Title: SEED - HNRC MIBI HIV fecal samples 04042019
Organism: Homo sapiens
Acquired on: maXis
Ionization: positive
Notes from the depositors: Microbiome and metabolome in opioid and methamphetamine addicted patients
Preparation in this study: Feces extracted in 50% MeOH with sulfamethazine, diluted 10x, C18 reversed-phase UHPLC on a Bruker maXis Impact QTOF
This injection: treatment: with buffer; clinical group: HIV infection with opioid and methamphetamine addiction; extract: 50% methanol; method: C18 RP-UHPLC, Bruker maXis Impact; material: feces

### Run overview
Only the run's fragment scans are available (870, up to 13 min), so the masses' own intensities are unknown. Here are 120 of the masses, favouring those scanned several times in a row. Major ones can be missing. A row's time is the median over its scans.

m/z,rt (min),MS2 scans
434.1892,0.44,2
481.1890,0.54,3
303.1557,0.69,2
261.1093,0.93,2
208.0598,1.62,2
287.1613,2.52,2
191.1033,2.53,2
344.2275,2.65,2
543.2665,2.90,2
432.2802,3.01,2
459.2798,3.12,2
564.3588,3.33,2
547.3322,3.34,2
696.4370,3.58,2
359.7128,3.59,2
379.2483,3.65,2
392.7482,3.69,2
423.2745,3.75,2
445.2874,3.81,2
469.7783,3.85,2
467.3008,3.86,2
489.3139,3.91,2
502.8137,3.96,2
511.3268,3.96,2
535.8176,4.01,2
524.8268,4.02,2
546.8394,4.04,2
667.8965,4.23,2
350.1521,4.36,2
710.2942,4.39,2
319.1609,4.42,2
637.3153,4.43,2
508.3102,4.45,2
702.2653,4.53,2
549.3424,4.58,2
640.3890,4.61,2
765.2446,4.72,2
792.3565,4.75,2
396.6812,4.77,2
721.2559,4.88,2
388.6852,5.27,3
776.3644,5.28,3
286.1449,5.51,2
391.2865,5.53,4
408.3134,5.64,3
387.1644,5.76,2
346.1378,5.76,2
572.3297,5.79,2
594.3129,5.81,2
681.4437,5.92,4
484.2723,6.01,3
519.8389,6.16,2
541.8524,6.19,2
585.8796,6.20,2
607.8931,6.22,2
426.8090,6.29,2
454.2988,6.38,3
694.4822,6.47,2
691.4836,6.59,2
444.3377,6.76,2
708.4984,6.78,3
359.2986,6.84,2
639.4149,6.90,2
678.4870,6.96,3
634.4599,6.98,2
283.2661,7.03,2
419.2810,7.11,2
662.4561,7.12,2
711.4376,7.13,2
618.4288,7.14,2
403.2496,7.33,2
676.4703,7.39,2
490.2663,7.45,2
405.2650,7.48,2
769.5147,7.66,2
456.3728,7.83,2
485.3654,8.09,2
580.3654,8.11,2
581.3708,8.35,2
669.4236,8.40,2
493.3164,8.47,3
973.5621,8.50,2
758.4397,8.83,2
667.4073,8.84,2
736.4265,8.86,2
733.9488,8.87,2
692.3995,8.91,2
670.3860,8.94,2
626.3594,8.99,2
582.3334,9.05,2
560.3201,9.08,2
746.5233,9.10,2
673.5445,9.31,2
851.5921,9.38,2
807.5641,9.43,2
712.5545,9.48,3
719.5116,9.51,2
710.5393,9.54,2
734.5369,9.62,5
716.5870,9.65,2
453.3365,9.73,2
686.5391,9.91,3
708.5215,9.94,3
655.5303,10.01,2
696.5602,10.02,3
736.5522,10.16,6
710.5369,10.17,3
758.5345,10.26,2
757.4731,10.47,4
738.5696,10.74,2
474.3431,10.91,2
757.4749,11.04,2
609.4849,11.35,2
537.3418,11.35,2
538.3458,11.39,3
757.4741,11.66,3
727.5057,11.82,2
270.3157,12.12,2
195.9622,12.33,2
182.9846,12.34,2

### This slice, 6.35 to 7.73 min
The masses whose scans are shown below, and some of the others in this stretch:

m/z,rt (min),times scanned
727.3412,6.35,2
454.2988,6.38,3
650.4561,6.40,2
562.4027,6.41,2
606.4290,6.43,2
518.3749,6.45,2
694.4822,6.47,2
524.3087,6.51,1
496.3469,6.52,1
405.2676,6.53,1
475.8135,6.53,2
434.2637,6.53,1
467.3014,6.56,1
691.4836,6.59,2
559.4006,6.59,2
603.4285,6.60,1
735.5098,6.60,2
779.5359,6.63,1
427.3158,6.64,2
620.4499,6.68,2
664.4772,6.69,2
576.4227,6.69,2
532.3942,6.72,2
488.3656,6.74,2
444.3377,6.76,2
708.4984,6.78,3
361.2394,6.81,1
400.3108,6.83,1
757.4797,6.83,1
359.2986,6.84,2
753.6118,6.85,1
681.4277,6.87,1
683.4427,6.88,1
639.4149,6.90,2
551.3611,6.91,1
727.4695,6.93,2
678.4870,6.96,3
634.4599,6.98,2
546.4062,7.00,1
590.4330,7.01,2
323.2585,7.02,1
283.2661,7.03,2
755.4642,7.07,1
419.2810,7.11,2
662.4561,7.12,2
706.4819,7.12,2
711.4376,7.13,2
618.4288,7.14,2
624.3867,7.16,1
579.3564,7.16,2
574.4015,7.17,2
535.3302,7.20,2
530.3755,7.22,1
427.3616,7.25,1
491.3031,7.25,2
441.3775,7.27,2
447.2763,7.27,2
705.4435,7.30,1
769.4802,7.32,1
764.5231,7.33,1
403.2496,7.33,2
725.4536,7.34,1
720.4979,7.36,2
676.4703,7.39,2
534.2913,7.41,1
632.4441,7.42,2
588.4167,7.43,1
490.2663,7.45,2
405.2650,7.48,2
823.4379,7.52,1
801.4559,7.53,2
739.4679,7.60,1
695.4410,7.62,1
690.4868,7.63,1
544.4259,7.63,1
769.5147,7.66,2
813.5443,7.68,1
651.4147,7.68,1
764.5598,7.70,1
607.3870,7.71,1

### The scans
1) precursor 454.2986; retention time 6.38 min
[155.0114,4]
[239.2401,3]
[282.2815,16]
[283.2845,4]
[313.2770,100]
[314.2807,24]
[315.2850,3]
Likely the lipid LPE 16:0 (C21H44NO7P, [M+H]+).

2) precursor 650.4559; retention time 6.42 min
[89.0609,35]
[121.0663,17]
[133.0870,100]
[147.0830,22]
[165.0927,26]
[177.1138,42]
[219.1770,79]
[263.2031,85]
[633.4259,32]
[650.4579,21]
Neutral losses: NH3 to 633.4259. Fragments with one fitting formula: 89.0609 C4H9O2+. Often a marker: 89.0609 (polyethylene glycol unit); isomers are possible.

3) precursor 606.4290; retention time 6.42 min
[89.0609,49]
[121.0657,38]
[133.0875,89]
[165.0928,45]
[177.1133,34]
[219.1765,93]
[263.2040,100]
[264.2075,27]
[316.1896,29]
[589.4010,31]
Neutral losses: NH3 to 589.4010. Fragments with one fitting formula: 89.0609 C4H9O2+. Often a marker: 89.0609 (polyethylene glycol unit); isomers are possible.

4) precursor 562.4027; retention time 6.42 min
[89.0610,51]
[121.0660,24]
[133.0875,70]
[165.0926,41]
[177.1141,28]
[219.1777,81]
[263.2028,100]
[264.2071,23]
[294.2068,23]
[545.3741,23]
Neutral losses: NH3 to 545.3741. Fragments with one fitting formula: 89.0610 C4H9O2+. Often a marker: 89.0610 (polyethylene glycol unit); isomers are possible.

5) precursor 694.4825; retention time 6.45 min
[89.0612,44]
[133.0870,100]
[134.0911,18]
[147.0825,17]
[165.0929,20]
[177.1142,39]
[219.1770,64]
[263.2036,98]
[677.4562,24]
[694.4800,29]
Neutral losses: NH3 to 677.4562.

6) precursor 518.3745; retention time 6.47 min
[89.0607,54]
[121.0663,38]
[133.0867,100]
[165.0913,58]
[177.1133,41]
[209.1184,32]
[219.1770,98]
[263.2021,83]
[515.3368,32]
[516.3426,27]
C27H52NO8+; most likely C27H48O8 as [M+NH4]+. No structure assigned. (p = 0.94). Likely class: Benzene and substituted derivatives.
Fragment ions: 165.0913 C10H13O2+; 209.1184 C12H17O3+; 263.2021 C17H27O2+

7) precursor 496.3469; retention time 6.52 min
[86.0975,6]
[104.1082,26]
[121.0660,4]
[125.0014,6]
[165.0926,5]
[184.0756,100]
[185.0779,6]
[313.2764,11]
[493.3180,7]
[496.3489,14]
Fragments with one fitting formula: 104.1082 C5H14NO+, 86.0975 C5H12N+. Often a marker: 104.1082 (choline); isomers are possible.

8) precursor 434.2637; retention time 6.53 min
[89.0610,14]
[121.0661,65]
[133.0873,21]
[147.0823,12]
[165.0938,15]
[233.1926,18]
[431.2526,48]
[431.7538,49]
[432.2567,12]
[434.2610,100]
Fragments with one fitting formula: 89.0610 C4H9O2+. Often a marker: 89.0610 (polyethylene glycol unit); isomers are possible.

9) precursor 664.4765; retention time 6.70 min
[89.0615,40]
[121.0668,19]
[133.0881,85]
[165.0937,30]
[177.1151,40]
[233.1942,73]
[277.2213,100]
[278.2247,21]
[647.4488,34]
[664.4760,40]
Candidate ion formulas, none certain: C35H70NO8S+, score 0.14. Neutral losses: NH3 to 647.4488.

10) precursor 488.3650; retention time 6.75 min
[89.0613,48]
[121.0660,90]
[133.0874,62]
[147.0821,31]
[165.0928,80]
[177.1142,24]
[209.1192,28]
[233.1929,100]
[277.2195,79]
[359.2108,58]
Not annotated.

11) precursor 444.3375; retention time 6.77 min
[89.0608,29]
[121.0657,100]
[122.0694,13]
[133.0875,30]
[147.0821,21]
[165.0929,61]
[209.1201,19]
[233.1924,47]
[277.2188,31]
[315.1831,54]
Fragments with one fitting formula: 89.0608 C4H9O2+. Often a marker: 89.0608 (polyethylene glycol unit); isomers are possible.

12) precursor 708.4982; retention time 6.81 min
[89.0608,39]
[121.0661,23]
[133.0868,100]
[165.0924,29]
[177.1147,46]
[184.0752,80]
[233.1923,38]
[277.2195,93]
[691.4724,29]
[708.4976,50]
[M+H]+ of PC O-32:6, C40H70NO7P (rule-based lipid annotation).
Fragment ions: 121.0661 C8H9O+; 165.0924 C10H13O2+; 184.0752 C12H10NO+; 691.4724 C40H68O7P+ (NH3 lost); 708.4976 C40H71NO7P+ precursor

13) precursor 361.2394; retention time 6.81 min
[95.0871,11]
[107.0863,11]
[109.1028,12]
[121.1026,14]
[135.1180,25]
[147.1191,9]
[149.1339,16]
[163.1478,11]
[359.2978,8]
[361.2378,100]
Tentative composition C22H33O4+. (p = 0.76).
Fragment ions: 107.0863 C8H11+; 121.1026 C9H13+; 135.1180 C10H15+; 149.1339 C11H17+; 163.1478 C12H19+ (C10H14O4 lost); 361.2378 C22H33O4+ precursor

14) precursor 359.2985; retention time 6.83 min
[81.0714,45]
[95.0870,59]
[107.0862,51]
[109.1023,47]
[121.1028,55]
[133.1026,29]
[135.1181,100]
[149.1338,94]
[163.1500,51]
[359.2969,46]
Tentatively Lithocholic acid, CC(CCC(=O)O)C1CCC2C3CCC4CC(O)CCC4(C)C3CCC12C (C24H40O3, [M+H-H2O]+). (p = 0.60). Likely class: Steroids and steroid derivatives.
Candidates for C24H40O3 [M+H-H2O]+, with the chance of each: 0.60 Lithocholic acid, CC(CCC(=O)O)C1CCC2C3CCC4CC(O)CCC4(C)C3CCC12C; 0.04 CC(CCC(=O)O)C1CCC2C3CCC4CCCC(O)C4(C)C3CCC12C; 0.03 7alpha-Hydroxy-5beta-cholan-24-oic Acid, CC(CCC(=O)O)C1CCC2C3C(O)CC4CCCCC4(C)C3CCC12C; 0.33 something else
Fragment ions: 81.0714 C6H9+; 95.0870 C7H11+; 107.0862 C8H11+; 109.1023 C8H13+; 135.1181 C10H15+; 149.1338 C11H17+; 359.2969 C24H39O2+ precursor

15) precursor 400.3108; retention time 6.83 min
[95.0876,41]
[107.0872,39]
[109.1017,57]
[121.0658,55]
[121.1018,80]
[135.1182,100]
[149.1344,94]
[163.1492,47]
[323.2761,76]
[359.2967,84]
Fragments with one fitting formula: 163.1492 C12H19+, 135.1182 C10H15+, 121.1018 C9H13+, 109.1017 C8H13+.

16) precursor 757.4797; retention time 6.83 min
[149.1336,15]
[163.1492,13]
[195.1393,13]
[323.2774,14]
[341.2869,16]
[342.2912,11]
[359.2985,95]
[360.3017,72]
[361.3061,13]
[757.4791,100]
Fragments with one fitting formula: 163.1492 C12H19+, 149.1336 C11H17+.

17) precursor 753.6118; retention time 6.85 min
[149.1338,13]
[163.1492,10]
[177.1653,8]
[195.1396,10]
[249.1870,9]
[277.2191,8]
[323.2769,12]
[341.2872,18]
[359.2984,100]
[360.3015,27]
Elutes with scan 14, and the two masses fit one molecule, C24H40O3, as [M+H-H2O]+ there and [2M+H]+ here. The ion is then C48H81O6+.

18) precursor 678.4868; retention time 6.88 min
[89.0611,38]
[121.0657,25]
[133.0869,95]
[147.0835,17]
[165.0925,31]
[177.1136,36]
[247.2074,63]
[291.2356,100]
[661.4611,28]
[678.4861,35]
Neutral losses: NH3 to 661.4611. Fragments with one fitting formula: 89.0611 C4H9O2+. Often a marker: 89.0611 (polyethylene glycol unit); isomers are possible.

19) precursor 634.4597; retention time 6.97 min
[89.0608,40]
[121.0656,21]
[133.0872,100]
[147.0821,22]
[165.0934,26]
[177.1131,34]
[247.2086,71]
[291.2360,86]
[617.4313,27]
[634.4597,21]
Neutral losses: NH3 to 617.4313. Fragments with one fitting formula: 89.0608 C4H9O2+. Often a marker: 89.0608 (polyethylene glycol unit); isomers are possible.

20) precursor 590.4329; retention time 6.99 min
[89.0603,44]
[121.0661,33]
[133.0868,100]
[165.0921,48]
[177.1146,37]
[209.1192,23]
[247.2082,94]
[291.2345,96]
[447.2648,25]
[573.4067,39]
Neutral losses: NH3 to 573.4067. Fragments with one fitting formula: 89.0603 C4H9O2+. Often a marker: 89.0603 (polyethylene glycol unit); isomers are possible.

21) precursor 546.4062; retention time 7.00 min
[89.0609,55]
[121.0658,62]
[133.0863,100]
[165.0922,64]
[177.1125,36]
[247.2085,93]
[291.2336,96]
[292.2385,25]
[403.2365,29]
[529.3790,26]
Neutral losses: NH3 to 529.3790. Fragments with one fitting formula: 89.0609 C4H9O2+. Often a marker: 89.0609 (polyethylene glycol unit); isomers are possible.

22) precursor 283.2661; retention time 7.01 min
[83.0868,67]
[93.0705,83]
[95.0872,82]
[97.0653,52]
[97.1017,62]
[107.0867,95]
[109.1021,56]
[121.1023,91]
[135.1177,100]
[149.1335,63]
C18H35O2+; most likely C18H34O2 as [M+H]+. No structure assigned. (p = 0.86). Likely class: Fatty Acyls.
Fragment ions: 83.0868 C6H11+; 93.0705 C7H9+; 97.0653 C6H9O+ (C12H26O lost); 97.1017 C7H13+ (C11H22O2 lost); 107.0867 C8H11+; 109.1021 C8H13+ (C10H22O2 lost); 121.1023 C9H13+; 135.1177 C10H15+; 149.1335 C11H17+

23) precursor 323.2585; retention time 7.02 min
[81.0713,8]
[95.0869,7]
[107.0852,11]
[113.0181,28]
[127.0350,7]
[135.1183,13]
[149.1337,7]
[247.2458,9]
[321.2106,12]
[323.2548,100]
Tentative composition C18H36NaO3+. This scan alone may not settle the call.

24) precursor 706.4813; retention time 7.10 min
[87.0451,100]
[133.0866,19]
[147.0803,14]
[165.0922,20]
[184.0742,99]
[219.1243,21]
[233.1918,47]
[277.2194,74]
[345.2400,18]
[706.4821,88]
[M+H]+ of PC O-32:7, C40H68NO7P (rule-based lipid annotation).
Fragment ions: 87.0451 C4H7O2+; 147.0803 C10H11O+; 165.0922 C10H13O2+; 233.1918 C16H25O+; 345.2400 C22H33O3+; 706.4821 C40H69NO7P+ precursor

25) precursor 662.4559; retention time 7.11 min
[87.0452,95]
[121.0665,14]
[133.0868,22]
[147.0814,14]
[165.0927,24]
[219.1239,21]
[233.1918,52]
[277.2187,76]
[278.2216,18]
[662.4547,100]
Fragments with one fitting formula: 87.0452 C4H7O2+.

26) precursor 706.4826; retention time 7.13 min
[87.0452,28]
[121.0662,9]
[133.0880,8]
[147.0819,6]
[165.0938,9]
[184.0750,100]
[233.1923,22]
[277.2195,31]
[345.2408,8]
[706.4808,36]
ether phosphatidylcholine; PC O-32:7; C40H68NO7P; [M+H]+.
Fragment ions: 87.0452 C4H7O2+; 121.0662 C8H9O+; 184.0750 C12H10NO+; 345.2408 C22H33O3+; 706.4808 C40H69NO7P+ precursor

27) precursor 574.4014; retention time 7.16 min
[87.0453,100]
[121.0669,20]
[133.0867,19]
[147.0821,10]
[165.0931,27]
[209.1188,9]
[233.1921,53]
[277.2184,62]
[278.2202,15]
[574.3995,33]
C30H56NO9+; most likely C30H52O9 as [M+NH4]+. No structure assigned. This scan alone may not settle the call. (p = 0.91).
Candidates for C30H52O9 [M+NH4]+, with the chance of each: 0.16 CC(=O)OCCOCCOCCOCCOCCOCCOCCOc1ccc(C(C)(C)CC(C)(C)C)cc1 (in silico); 0.15 CCCCCCCCc1ccc(OCCOCCOCCOCCOCCOCCOCCOC(C)=O)cc1; 0.04 CCCCCCCCc1ccc(OCCOCCOCCOCCOCCOCCOCCOCC=O)cc1; 0.65 something else
Fragment ions: 87.0453 C4H7O2+; 209.1188 C12H17O3+; 277.2184 C18H29O2+; 574.3995 C30H56NO9+ precursor

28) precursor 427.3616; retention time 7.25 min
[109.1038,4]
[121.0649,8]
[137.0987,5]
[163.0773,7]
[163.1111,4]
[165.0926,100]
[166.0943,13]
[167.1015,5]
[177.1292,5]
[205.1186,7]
Tentative composition C29H47O2+. This scan alone may not settle the call.

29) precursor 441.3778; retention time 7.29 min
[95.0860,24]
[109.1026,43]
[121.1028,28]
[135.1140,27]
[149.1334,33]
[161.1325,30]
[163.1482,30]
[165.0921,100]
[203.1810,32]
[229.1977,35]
Composition C30H49O2+; not identified further. (p = 1.00). Likely class: Prenol lipids.
Fragment ions: 95.0860 C7H11+; 109.1026 C8H13+; 149.1334 C11H17+; 161.1325 C12H17+; 163.1482 C12H19+; 165.0921 C10H13O2+; 203.1810 C15H23+

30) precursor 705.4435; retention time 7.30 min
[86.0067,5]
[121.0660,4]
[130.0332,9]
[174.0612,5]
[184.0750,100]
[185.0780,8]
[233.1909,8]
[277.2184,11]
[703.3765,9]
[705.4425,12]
A weak lead: PS 29:3, C35H62NO10P, [M+NH4]+. (p = 0.59).
Fragment ions: 121.0660 C8H9O+; 184.0750 C12H10NO+; 233.1909 C16H25O+; 277.2184 C18H29O2+; 705.4425 C35H66N2O10P+ precursor

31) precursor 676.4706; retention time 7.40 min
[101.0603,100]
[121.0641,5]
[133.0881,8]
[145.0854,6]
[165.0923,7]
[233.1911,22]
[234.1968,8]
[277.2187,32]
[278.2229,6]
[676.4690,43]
C35H66NO11+; most likely C35H62O11 as [M+NH4]+. No structure assigned. (p = 0.98). Likely class: Benzene and substituted derivatives.
Candidates for C35H62O11 [M+NH4]+, with the chance of each: 0.11 CCC(=O)OCCOCCOCCOCCOCCOCCOCCOCCOCCOc1ccc(C(C)(C)CC(C)(C)C)cc1 (in silico); 0.89 something else
Fragment ions: 101.0603 C5H9O2+; 121.0641 C8H9O+; 145.0854 C7H13O3+; 165.0923 C10H13O2+; 233.1911 C16H25O+; 676.4690 C35H66NO11+ precursor

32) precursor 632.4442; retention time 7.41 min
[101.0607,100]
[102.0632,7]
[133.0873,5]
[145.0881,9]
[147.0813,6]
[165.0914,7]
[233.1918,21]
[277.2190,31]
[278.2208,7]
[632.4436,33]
C33H62NO10+; most likely C33H58O10 as [M+NH4]+. No structure assigned. (p = 0.99).
Candidates for C33H58O10 [M+NH4]+, with the chance of each: 0.08 CCC(=O)OCCOCCOCCOCCOCCOCCOCCOCCOc1ccc(C(C)(C)CC(C)(C)C)cc1 (in silico); 0.03 CCCCCCCCc1ccc(OCCOCCOCCOCCOCCOCCOCCOCCC(=O)OCC)cc1; 0.89 something else
Fragment ions: 101.0607 C5H9O2+; 147.0813 C10H11O+; 165.0914 C10H13O2+; 233.1918 C16H25O+; 632.4436 C33H62NO10+ precursor

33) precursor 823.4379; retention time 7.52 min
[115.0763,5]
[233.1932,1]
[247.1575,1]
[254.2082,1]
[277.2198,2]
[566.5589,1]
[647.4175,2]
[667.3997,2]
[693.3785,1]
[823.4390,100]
Fragments with one fitting formula: 115.0763 C6H11O2+.

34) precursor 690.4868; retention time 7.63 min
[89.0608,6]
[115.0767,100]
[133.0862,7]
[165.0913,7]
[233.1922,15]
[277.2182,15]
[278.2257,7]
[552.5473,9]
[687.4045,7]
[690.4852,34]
Fragments with one fitting formula: 115.0767 C6H11O2+, 89.0608 C4H9O2+.

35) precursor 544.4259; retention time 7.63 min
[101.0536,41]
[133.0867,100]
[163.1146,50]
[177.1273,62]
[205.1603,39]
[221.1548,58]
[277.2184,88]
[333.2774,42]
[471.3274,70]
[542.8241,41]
C30H58NO7+; most likely C30H54O7 as [M+NH4]+. No structure assigned. This scan alone may not settle the call. (p = 0.84).
Fragment ions: 177.1273 C12H17O+; 205.1603 C14H21O+; 221.1548 C14H21O2+; 277.2184 C18H29O2+; 471.3274 C26H47O7+ (C4H11N lost)

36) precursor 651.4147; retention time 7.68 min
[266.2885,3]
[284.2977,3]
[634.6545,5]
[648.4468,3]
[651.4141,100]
Composition C34H60NaO10+; not identified further. This ion alone may not settle the call.

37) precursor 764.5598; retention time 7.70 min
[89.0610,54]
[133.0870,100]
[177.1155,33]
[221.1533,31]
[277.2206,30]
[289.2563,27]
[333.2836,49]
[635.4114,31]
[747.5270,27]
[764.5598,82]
Neutral losses: NH3 to 747.5270. Fragments with one fitting formula: 89.0610 C4H9O2+. Often a marker: 89.0610 (polyethylene glycol unit); isomers are possible.

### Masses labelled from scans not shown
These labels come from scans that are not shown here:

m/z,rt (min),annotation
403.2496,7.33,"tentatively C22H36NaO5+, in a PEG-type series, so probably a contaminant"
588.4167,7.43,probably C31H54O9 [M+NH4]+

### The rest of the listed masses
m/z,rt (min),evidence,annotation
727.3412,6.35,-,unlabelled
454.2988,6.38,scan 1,"likely LPE 16:0, C21H44NO7P [M+H]+"
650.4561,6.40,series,"probably a PEG-type polymer or detergent, one of a series with steps of C2H4O"
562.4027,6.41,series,"probably a PEG-type polymer or detergent, one of a series with steps of C2H4O"
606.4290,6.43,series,"probably a PEG-type polymer or detergent, one of a series with steps of C2H4O"
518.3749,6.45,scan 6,"probably C27H48O8 [M+NH4]+, in a PEG-type series, so probably a contaminant"
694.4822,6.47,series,"probably a PEG-type polymer or detergent, one of a series with steps of C2H4O"
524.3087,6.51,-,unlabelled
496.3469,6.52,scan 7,unlabelled
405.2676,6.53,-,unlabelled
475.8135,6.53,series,"probably a PEG-type polymer or detergent, one of a series with steps of C2H4O"
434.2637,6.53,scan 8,unlabelled
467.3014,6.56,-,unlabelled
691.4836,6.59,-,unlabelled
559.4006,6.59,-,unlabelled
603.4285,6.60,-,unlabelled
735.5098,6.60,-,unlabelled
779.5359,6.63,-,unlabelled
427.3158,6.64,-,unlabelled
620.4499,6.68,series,"probably a PEG-type polymer or detergent, one of a series with steps of C2H4O"
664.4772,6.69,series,"probably a PEG-type polymer or detergent, one of a series with steps of C2H4O"
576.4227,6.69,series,"probably a PEG-type polymer or detergent, one of a series with steps of C2H4O"
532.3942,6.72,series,"probably a PEG-type polymer or detergent, one of a series with steps of C2H4O"
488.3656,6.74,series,"probably a PEG-type polymer or detergent, one of a series with steps of C2H4O"
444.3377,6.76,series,"probably a PEG-type polymer or detergent, one of a series with steps of C2H4O"
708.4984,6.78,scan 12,"PC O-32:6, C40H70NO7P [M+H]+, though it lies in a PEG-type series"
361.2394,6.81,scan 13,tentatively C22H33O4+
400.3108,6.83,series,"probably a PEG-type polymer or detergent, one of a series with steps of C2H4O"
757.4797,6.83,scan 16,unlabelled
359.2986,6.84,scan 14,"tentatively Lithocholic acid, C24H40O3 [M+H-H2O]+"
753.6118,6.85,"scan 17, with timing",probably [2M+H]+ of the molecule that gives 359.2986 (tentatively Lithocholic acid)
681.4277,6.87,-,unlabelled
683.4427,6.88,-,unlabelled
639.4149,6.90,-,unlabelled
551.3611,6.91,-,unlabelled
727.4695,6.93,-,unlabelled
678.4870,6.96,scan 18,unlabelled
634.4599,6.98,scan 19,unlabelled
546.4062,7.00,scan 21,unlabelled
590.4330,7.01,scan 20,unlabelled
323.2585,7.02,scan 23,tentatively C18H36NaO3+
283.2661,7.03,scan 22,probably C18H34O2 [M+H]+
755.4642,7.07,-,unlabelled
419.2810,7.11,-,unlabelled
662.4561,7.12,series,"probably a PEG-type polymer or detergent, one of a series with steps of C2H4O"
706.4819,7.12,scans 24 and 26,"PC O-32:7, C40H68NO7P [M+H]+, though it lies in a PEG-type series"
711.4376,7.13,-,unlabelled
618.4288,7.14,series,"probably a PEG-type polymer or detergent, one of a series with steps of C2H4O"
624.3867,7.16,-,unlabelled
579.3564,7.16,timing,"probably [M+Na]+ of the molecule that gives 574.4015 (C30H52O9), in a PEG-type series, so probably a contaminant"
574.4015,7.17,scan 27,"probably C30H52O9 [M+NH4]+, in a PEG-type series, so probably a contaminant"
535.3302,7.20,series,"probably a PEG-type polymer or detergent, one of a series with steps of C2H4O"
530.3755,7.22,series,"probably a PEG-type polymer or detergent, one of a series with steps of C2H4O"
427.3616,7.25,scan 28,tentatively C29H47O2+
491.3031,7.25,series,"probably a PEG-type polymer or detergent, one of a series with steps of C2H4O"
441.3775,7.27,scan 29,C30H49O2+
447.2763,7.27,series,"probably a PEG-type polymer or detergent, one of a series with steps of C2H4O"
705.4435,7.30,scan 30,"tentatively PS 29:3, C35H62NO10P [M+NH4]+"
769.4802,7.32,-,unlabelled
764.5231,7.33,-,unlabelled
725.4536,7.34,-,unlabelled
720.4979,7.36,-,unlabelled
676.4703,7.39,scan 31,probably C35H62O11 [M+NH4]+
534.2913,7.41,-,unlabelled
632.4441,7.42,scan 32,probably C33H58O10 [M+NH4]+
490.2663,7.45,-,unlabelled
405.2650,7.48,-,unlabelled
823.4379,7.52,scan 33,unlabelled
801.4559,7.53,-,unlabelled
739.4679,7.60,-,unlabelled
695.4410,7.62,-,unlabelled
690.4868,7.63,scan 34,unlabelled
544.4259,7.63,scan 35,probably C30H54O7 [M+NH4]+
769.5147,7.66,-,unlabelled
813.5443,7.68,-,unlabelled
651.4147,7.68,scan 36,probably C34H60NaO10+
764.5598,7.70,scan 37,unlabelled
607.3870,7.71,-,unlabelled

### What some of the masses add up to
- At 6.84 min, 2 masses probably come from one molecule, tentatively Lithocholic acid (C24H40O3): 359.2986 [M+H-H2O]+ and 753.6118 [2M+H]+.
- At 7.17 min, 2 masses probably come from one molecule, C30H52O9, in a PEG-type series, so probably a contaminant: 574.4015 [M+NH4]+ and 579.3564 [M+Na]+.